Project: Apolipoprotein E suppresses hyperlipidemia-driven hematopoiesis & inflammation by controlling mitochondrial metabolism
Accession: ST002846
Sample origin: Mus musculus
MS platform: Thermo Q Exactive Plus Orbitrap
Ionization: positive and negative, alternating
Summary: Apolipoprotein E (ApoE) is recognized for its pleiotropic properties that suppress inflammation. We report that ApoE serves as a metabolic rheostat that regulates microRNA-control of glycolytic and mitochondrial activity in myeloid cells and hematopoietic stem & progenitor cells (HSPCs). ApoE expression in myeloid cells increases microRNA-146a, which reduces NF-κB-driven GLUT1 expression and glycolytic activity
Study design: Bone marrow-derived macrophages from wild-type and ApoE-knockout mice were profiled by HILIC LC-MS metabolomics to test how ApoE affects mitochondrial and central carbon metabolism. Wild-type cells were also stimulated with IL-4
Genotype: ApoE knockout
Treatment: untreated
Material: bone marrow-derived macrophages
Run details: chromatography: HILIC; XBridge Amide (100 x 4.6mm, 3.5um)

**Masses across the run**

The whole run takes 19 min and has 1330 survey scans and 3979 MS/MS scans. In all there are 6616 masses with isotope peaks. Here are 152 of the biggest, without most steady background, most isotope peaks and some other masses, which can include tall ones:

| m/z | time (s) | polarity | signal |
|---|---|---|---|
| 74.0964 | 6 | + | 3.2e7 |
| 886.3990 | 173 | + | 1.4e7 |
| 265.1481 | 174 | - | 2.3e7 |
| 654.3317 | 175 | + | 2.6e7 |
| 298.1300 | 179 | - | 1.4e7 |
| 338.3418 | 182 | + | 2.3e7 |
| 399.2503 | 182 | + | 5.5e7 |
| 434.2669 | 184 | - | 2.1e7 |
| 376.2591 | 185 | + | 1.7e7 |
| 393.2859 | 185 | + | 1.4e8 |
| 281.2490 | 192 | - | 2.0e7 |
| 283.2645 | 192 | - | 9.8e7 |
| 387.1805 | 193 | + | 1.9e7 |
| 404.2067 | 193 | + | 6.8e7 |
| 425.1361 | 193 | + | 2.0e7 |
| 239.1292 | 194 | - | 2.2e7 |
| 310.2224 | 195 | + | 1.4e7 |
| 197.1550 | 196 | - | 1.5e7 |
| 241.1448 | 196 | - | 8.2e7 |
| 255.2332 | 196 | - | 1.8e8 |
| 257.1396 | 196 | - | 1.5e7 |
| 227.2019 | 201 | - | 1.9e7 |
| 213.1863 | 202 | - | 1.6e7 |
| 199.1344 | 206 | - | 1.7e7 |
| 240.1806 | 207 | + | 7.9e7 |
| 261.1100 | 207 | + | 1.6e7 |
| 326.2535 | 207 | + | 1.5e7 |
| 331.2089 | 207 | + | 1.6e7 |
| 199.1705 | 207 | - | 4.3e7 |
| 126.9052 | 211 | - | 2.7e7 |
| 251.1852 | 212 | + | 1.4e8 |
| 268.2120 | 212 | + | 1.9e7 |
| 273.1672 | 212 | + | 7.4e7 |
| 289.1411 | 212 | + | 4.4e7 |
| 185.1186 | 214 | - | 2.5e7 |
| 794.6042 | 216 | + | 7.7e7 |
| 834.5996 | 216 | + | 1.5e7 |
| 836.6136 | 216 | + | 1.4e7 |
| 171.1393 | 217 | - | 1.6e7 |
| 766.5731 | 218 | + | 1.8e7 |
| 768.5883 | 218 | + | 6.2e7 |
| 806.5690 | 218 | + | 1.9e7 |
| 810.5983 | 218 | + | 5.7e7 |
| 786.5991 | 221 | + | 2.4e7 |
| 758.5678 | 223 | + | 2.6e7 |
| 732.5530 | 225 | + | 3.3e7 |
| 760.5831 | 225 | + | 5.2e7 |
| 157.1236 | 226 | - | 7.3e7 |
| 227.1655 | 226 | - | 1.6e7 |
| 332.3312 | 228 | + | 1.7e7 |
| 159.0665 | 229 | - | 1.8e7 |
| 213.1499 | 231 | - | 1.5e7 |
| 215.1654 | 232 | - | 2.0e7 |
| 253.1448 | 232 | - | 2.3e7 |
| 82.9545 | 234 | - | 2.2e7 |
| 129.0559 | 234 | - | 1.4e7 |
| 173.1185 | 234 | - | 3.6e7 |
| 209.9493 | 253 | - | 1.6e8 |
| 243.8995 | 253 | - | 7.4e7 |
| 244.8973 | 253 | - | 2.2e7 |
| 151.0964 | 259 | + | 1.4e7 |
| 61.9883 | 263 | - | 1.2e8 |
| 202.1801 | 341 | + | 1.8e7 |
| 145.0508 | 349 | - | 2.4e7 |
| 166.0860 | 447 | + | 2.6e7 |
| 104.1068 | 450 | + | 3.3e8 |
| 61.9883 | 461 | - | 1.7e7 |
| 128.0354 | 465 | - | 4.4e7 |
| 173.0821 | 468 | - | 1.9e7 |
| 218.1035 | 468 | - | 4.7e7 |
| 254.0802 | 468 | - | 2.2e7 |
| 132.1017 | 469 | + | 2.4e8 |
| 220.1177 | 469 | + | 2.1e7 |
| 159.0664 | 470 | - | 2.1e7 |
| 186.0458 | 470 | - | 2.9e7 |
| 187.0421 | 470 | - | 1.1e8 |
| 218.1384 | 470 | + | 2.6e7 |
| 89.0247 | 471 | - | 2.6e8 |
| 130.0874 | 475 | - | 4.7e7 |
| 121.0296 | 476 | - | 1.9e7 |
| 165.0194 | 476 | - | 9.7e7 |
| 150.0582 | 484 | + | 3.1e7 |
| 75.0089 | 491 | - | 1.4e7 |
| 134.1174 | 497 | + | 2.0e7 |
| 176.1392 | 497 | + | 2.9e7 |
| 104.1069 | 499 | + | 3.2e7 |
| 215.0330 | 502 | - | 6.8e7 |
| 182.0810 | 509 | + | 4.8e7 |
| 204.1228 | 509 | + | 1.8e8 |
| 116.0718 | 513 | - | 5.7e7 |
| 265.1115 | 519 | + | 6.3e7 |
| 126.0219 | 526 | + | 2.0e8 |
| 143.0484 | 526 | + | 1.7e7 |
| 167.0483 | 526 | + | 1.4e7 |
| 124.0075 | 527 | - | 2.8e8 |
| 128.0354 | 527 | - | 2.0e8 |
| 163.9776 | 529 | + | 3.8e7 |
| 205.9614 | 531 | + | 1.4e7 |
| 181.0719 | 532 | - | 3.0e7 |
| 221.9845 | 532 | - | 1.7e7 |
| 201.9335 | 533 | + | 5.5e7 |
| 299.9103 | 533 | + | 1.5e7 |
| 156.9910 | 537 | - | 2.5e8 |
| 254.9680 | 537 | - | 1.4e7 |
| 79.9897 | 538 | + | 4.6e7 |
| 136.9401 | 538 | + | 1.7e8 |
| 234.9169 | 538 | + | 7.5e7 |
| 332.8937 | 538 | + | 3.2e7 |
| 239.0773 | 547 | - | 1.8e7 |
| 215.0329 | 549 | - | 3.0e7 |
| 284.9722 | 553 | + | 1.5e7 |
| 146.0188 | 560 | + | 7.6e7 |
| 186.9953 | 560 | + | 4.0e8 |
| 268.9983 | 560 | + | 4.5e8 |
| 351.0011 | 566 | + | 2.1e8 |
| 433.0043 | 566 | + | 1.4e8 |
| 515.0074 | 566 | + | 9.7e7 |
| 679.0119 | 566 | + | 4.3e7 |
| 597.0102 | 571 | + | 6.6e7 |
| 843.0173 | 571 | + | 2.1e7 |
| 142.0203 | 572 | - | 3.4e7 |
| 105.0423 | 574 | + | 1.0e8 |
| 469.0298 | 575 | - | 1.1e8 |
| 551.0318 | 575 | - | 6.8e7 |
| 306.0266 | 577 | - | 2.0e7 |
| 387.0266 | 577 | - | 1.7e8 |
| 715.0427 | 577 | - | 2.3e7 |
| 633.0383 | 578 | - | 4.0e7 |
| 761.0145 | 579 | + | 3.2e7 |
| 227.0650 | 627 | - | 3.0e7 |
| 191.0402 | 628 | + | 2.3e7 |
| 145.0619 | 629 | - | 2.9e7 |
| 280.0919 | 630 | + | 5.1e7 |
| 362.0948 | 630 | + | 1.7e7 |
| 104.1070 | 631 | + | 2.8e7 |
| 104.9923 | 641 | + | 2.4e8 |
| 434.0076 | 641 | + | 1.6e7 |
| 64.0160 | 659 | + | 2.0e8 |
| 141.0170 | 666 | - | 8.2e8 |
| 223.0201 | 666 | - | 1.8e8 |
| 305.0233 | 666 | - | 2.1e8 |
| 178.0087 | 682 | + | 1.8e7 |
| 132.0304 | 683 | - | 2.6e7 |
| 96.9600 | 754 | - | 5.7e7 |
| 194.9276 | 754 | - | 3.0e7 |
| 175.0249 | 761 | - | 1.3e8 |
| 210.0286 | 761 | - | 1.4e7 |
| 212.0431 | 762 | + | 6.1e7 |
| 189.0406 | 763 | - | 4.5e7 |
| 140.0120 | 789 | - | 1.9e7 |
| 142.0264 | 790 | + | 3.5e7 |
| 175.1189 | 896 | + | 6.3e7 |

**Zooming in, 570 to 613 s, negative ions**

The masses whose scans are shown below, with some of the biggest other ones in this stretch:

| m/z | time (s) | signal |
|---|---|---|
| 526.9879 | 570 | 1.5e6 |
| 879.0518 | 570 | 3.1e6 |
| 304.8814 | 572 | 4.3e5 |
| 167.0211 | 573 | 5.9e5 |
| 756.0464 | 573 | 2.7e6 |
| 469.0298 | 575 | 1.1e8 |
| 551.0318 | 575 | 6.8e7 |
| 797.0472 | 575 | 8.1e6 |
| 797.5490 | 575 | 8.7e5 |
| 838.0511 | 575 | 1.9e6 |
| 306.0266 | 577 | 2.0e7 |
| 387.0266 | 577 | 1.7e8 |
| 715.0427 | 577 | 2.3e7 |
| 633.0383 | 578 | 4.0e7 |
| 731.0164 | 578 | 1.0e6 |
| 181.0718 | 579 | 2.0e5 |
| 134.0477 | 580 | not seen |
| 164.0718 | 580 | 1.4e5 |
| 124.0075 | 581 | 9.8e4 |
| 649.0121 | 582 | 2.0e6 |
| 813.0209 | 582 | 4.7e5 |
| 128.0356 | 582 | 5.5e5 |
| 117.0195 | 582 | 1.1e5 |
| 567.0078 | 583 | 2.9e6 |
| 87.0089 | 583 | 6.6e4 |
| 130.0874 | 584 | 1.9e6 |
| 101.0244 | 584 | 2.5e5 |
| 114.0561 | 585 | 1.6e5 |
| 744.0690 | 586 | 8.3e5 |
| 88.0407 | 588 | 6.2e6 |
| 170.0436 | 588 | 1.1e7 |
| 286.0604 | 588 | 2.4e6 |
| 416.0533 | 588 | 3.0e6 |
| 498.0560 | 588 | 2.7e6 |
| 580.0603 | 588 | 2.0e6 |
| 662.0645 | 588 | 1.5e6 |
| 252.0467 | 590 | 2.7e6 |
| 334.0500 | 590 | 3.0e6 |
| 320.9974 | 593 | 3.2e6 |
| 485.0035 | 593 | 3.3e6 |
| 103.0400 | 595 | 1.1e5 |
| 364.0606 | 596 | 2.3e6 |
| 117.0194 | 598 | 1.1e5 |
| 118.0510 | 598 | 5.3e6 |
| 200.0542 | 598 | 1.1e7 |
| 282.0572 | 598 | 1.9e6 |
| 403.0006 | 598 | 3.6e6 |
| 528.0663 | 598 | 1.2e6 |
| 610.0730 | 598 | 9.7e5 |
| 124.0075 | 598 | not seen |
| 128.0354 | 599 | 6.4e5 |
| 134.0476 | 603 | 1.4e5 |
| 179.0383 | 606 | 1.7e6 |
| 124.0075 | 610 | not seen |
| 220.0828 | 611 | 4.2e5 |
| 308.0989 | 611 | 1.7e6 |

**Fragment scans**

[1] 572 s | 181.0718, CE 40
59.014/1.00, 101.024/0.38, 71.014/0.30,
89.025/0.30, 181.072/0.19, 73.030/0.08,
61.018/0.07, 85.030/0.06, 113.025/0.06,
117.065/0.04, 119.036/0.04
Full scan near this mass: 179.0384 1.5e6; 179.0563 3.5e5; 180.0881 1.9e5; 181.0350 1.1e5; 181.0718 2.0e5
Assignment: Tentative: Mannitol (C6H14O6, [M-H]-), OCC(O)C(O)C(O)C(O)CO, or a close isomer. (Organooxygen compounds).
Peak assignments:
181.072 C6H13O6- (precursor)
119.036 C4H7O4- loss of C2H6O2
113.025 C5H5O3-
101.024 C4H5O3-
89.025 C3H5O3- loss of C3H8O3
85.030 C4H5O2-
73.030 C3H5O2-
71.014 C3H3O2-
59.014 C2H3O2-

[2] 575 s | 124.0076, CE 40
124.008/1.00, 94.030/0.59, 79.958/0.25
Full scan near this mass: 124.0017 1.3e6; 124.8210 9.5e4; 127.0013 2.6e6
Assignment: Best ion formula, uncertain: C2H6NO3S-. This scan alone may not settle the call. The spectrum may be mixed.

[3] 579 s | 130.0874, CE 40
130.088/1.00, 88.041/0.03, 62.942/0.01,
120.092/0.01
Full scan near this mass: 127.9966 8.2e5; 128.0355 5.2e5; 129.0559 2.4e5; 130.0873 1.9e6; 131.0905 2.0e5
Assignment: Composition C6H12NO2-; not identified further. Confidence 0.99.
Peak assignments:
130.088 C6H12NO2- (precursor)
88.041 C3H6NO2- loss of C3H6

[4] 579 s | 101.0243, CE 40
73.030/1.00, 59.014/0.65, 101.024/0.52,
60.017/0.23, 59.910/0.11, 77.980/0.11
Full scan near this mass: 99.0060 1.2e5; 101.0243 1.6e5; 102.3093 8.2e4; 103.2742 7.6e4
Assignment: Composition C4H5O3-; not identified further. Confidence 0.99.
Peak assignments:
101.024 C4H5O3- (precursor)
73.030 C3H5O2- loss of CO
59.014 C2H3O2- loss of C2H2O

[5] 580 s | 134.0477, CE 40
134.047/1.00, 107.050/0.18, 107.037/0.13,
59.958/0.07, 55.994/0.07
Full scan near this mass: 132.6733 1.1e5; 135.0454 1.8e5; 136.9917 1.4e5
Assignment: Best ion formula, uncertain: C5H4N5-.

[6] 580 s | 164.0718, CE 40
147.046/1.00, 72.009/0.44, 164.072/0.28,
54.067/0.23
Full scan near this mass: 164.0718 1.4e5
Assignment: [M-H]- of C9H11NO2, probably Phenylalanine, NC(Cc1ccccc1)C(=O)O. Confidence 0.86. Likely class: Carboxylic acids and derivatives.
Chance of each structure for C9H11NO2 [M-H]-:
0.86 Phenylalanine, NC(Cc1ccccc1)C(=O)O
0.14 not listed
Peak assignments:
164.072 C9H10NO2- (precursor)
147.046 C9H7O2- loss of NH3
72.009 C2H2NO2- loss of C7H8

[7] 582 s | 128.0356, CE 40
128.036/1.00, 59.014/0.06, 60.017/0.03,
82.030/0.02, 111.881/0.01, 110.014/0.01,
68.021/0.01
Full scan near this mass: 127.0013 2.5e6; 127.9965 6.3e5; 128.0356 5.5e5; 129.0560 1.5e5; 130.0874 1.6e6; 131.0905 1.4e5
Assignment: Best ion formula, uncertain: C5H6NO3-. Confidence 0.67. The spectrum may be mixed.
Peak assignments:
128.036 C5H6NO3- (precursor)
82.030 C4H4NO- loss of CH2O2
59.014 C2H3O2- loss of C3H3NO

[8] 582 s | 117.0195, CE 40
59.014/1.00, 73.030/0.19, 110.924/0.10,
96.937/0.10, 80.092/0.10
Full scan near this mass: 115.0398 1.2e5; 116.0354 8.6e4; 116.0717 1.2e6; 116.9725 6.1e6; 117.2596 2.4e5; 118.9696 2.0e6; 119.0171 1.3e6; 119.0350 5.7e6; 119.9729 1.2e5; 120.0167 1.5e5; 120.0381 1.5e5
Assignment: Composition C4H5O4-; not identified further. Confidence 1.00.
Peak assignments:
73.030 C3H5O2- loss of CO2
59.014 C2H3O2- loss of C2H2O2

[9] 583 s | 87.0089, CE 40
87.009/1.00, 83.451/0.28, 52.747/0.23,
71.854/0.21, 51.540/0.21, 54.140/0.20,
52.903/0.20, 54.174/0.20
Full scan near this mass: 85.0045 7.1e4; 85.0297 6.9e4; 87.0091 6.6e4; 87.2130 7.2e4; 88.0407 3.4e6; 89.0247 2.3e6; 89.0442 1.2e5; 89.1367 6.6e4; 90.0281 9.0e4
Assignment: Best ion formula, uncertain: C3H3O3-. May be an in-source fragment. Some main peaks are unassigned, so the spectrum may be mixed. The spectrum may be mixed.

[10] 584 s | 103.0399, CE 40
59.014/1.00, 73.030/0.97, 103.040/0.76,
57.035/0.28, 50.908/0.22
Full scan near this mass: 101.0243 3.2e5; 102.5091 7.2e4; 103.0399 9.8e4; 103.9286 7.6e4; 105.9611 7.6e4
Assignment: Composition C4H7O3-; not identified further. Confidence 1.00. Likely class: Organooxygen compounds.
Peak assignments:
103.040 C4H7O3- (precursor)
73.030 C3H5O2- loss of CH2O
59.014 C2H3O2- loss of C2H4O
57.035 C3H5O- loss of CH2O2

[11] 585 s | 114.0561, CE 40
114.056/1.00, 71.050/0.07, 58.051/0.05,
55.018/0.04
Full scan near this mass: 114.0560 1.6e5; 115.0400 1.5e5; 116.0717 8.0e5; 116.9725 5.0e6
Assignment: C5H8NO2-; most likely C5H9NO2 as [M-H]-. No structure assigned.

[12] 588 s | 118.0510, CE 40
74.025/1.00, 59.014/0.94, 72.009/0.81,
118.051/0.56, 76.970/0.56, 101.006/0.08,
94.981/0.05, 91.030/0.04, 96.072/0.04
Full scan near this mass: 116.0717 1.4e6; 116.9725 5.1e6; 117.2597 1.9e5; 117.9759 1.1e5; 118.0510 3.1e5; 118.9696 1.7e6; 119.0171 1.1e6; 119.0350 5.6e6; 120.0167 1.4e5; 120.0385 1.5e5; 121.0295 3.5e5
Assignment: Losses from the precursor: C2H6O to 72.009. Formula candidates: C4H8NO3-, score 0.70. Top candidate: [M-H]- of C4H9NO3. Under C4H8NO3-: fragments: 74.025 C2H4NO2-, 72.009 C2H2NO2-, 59.014 C2H3O2-.

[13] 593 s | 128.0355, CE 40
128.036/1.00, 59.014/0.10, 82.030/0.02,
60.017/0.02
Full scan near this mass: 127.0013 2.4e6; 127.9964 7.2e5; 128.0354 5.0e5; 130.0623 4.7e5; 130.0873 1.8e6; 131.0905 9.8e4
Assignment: Best ion formula, uncertain: C5H6NO3-. Confidence 0.67. The spectrum may be mixed.
Peak assignments:
128.036 C5H6NO3- (precursor)
82.030 C4H4NO- loss of CH2O2
59.014 C2H3O2- loss of C3H3NO

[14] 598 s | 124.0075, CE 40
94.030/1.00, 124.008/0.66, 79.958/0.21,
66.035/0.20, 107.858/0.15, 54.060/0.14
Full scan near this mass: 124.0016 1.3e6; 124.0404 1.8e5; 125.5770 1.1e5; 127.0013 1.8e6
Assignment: Composition C2H6NO3S-; not identified further.

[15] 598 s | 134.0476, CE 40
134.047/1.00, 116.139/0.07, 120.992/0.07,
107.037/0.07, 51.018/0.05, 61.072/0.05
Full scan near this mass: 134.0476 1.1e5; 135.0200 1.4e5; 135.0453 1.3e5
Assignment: Best ion formula, uncertain: C5H4N5-.

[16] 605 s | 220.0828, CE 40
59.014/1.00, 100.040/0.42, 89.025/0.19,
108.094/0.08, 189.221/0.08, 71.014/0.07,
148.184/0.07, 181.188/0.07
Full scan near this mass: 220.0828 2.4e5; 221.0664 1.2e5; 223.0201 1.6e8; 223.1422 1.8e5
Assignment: [M-H]- of C8H15NO6; probably N-acetylglucosamine, CC(=O)NC1C(O)OC(CO)C(O)C1O or a near isomer. Confidence 0.71.
Peak assignments:
100.040 C4H6NO2-
89.025 C3H5O3-
71.014 C3H3O2-
59.014 C2H3O2-

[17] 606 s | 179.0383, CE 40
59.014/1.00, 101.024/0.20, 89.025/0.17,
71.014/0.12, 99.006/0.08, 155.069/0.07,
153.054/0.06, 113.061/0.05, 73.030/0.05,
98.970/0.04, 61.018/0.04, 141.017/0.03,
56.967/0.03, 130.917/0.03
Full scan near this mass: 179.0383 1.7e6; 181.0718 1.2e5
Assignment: C6H11O4S-; most likely C6H12O4S as [M-H]-. No structure assigned. Confidence 0.83. Likely class: Organooxygen compounds.
Chance of each structure for C6H12O4S [M-H]-:
0.22 S5-methyl-5-thio-ribose, CSCC1OC(O)C(O)C1O
0.12 2-(hydroxymethyl)-5-methylsulfanyloxolane-3,4-diol, CSC1OC(CO)C(O)C1O
0.03 2-(hydroxymethyl)-5-sulfanyloxane-3,4-diol, OCC1OCC(S)C(O)C1O
0.03 2-(sulfanylmethyl)oxane-3,4,5-triol, OC1COC(CS)C(O)C1O (in silico)
0.60 not listed
Peak assignments:
113.061 C6H9O2- loss of H2O2S
101.024 C4H5O3- loss of C2H6OS
89.025 C3H5O3- loss of C3H6OS
73.030 C3H5O2-
71.014 C3H3O2-
59.014 C2H3O2-

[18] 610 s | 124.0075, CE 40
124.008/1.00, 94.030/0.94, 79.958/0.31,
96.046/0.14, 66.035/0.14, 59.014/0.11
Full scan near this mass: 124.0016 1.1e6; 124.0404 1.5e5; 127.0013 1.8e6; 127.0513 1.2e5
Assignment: Composition C2H6NO3S-; not identified further.

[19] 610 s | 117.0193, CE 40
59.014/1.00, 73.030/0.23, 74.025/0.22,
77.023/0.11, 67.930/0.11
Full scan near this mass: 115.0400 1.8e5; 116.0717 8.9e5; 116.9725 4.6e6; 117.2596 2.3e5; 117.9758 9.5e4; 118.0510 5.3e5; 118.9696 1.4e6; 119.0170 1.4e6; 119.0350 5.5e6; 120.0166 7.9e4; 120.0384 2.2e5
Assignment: C4H5O4-; most likely C4H6O4 as [M-H]-. No structure assigned. Confidence 0.90. The spectrum may be mixed.
Peak assignments:
73.030 C3H5O2- loss of CO2
59.014 C2H3O2- loss of C2H2O2

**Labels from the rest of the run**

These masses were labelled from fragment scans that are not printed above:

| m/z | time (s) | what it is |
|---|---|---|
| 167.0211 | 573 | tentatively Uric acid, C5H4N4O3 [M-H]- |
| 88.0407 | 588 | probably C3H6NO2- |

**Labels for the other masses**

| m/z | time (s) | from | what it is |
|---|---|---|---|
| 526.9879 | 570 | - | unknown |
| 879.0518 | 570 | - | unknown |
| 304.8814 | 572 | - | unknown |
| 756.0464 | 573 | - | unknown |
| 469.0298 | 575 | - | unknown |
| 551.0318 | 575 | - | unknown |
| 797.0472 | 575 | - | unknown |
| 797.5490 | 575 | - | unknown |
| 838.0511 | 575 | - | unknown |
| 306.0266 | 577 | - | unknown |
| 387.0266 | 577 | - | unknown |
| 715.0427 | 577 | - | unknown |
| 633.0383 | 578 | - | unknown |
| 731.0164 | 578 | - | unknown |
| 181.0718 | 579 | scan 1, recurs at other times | tentatively Mannitol or an isomer, C6H14O6 [M-H]- (perhaps background, or a peak's tail) |
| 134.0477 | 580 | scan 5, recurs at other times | tentatively C5H4N5- (not in the survey scan, so doubtful) (perhaps background, or a peak's tail) |
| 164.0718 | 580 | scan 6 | likely Phenylalanine, C9H11NO2 [M-H]- |
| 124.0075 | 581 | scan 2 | tentatively C2H6NO3S- (the spectrum may be mixed) |
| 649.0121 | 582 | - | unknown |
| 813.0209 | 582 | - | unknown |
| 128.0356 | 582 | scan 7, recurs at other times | tentatively C5H6NO3- (the spectrum may be mixed) (perhaps background, or a peak's tail) |
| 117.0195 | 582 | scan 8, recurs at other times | C4H5O4- (perhaps background, or a peak's tail) |
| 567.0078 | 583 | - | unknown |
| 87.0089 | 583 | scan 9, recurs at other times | tentatively C3H3O3- (the spectrum may be mixed) (perhaps background, or a peak's tail) |
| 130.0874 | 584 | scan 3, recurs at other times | C6H12NO2- (perhaps background, or a peak's tail) |
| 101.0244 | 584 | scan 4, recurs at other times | C4H5O3- (perhaps background, or a peak's tail) |
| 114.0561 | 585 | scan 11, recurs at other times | probably C5H9NO2 [M-H]- (perhaps background, or a peak's tail) |
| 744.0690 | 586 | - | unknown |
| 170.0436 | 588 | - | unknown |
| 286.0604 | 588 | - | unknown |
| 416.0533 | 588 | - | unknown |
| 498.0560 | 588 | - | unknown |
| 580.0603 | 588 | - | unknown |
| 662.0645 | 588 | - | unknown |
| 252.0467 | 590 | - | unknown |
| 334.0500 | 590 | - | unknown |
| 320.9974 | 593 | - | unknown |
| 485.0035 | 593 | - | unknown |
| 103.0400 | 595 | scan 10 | C4H7O3- |
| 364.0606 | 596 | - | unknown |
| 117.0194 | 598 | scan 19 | probably C4H6O4 [M-H]- (the spectrum may be mixed) |
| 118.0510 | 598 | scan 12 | unknown |
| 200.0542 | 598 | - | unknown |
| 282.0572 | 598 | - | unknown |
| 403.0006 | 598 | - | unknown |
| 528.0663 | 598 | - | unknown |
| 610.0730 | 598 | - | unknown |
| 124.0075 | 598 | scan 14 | probably C2H6NO3S- (not in the survey scan, so doubtful) |
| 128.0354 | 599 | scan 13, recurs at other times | tentatively C5H6NO3- (the spectrum may be mixed) (perhaps background, or a peak's tail) |
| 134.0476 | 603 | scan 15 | tentatively C5H4N5- |
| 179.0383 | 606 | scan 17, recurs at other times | probably C6H12O4S [M-H]- (perhaps background, or a peak's tail) |
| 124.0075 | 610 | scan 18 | probably C2H6NO3S- (not in the survey scan, so doubtful) |
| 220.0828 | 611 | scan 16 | likely N-acetylglucosamine or an isomer, C8H15NO6 [M-H]- |
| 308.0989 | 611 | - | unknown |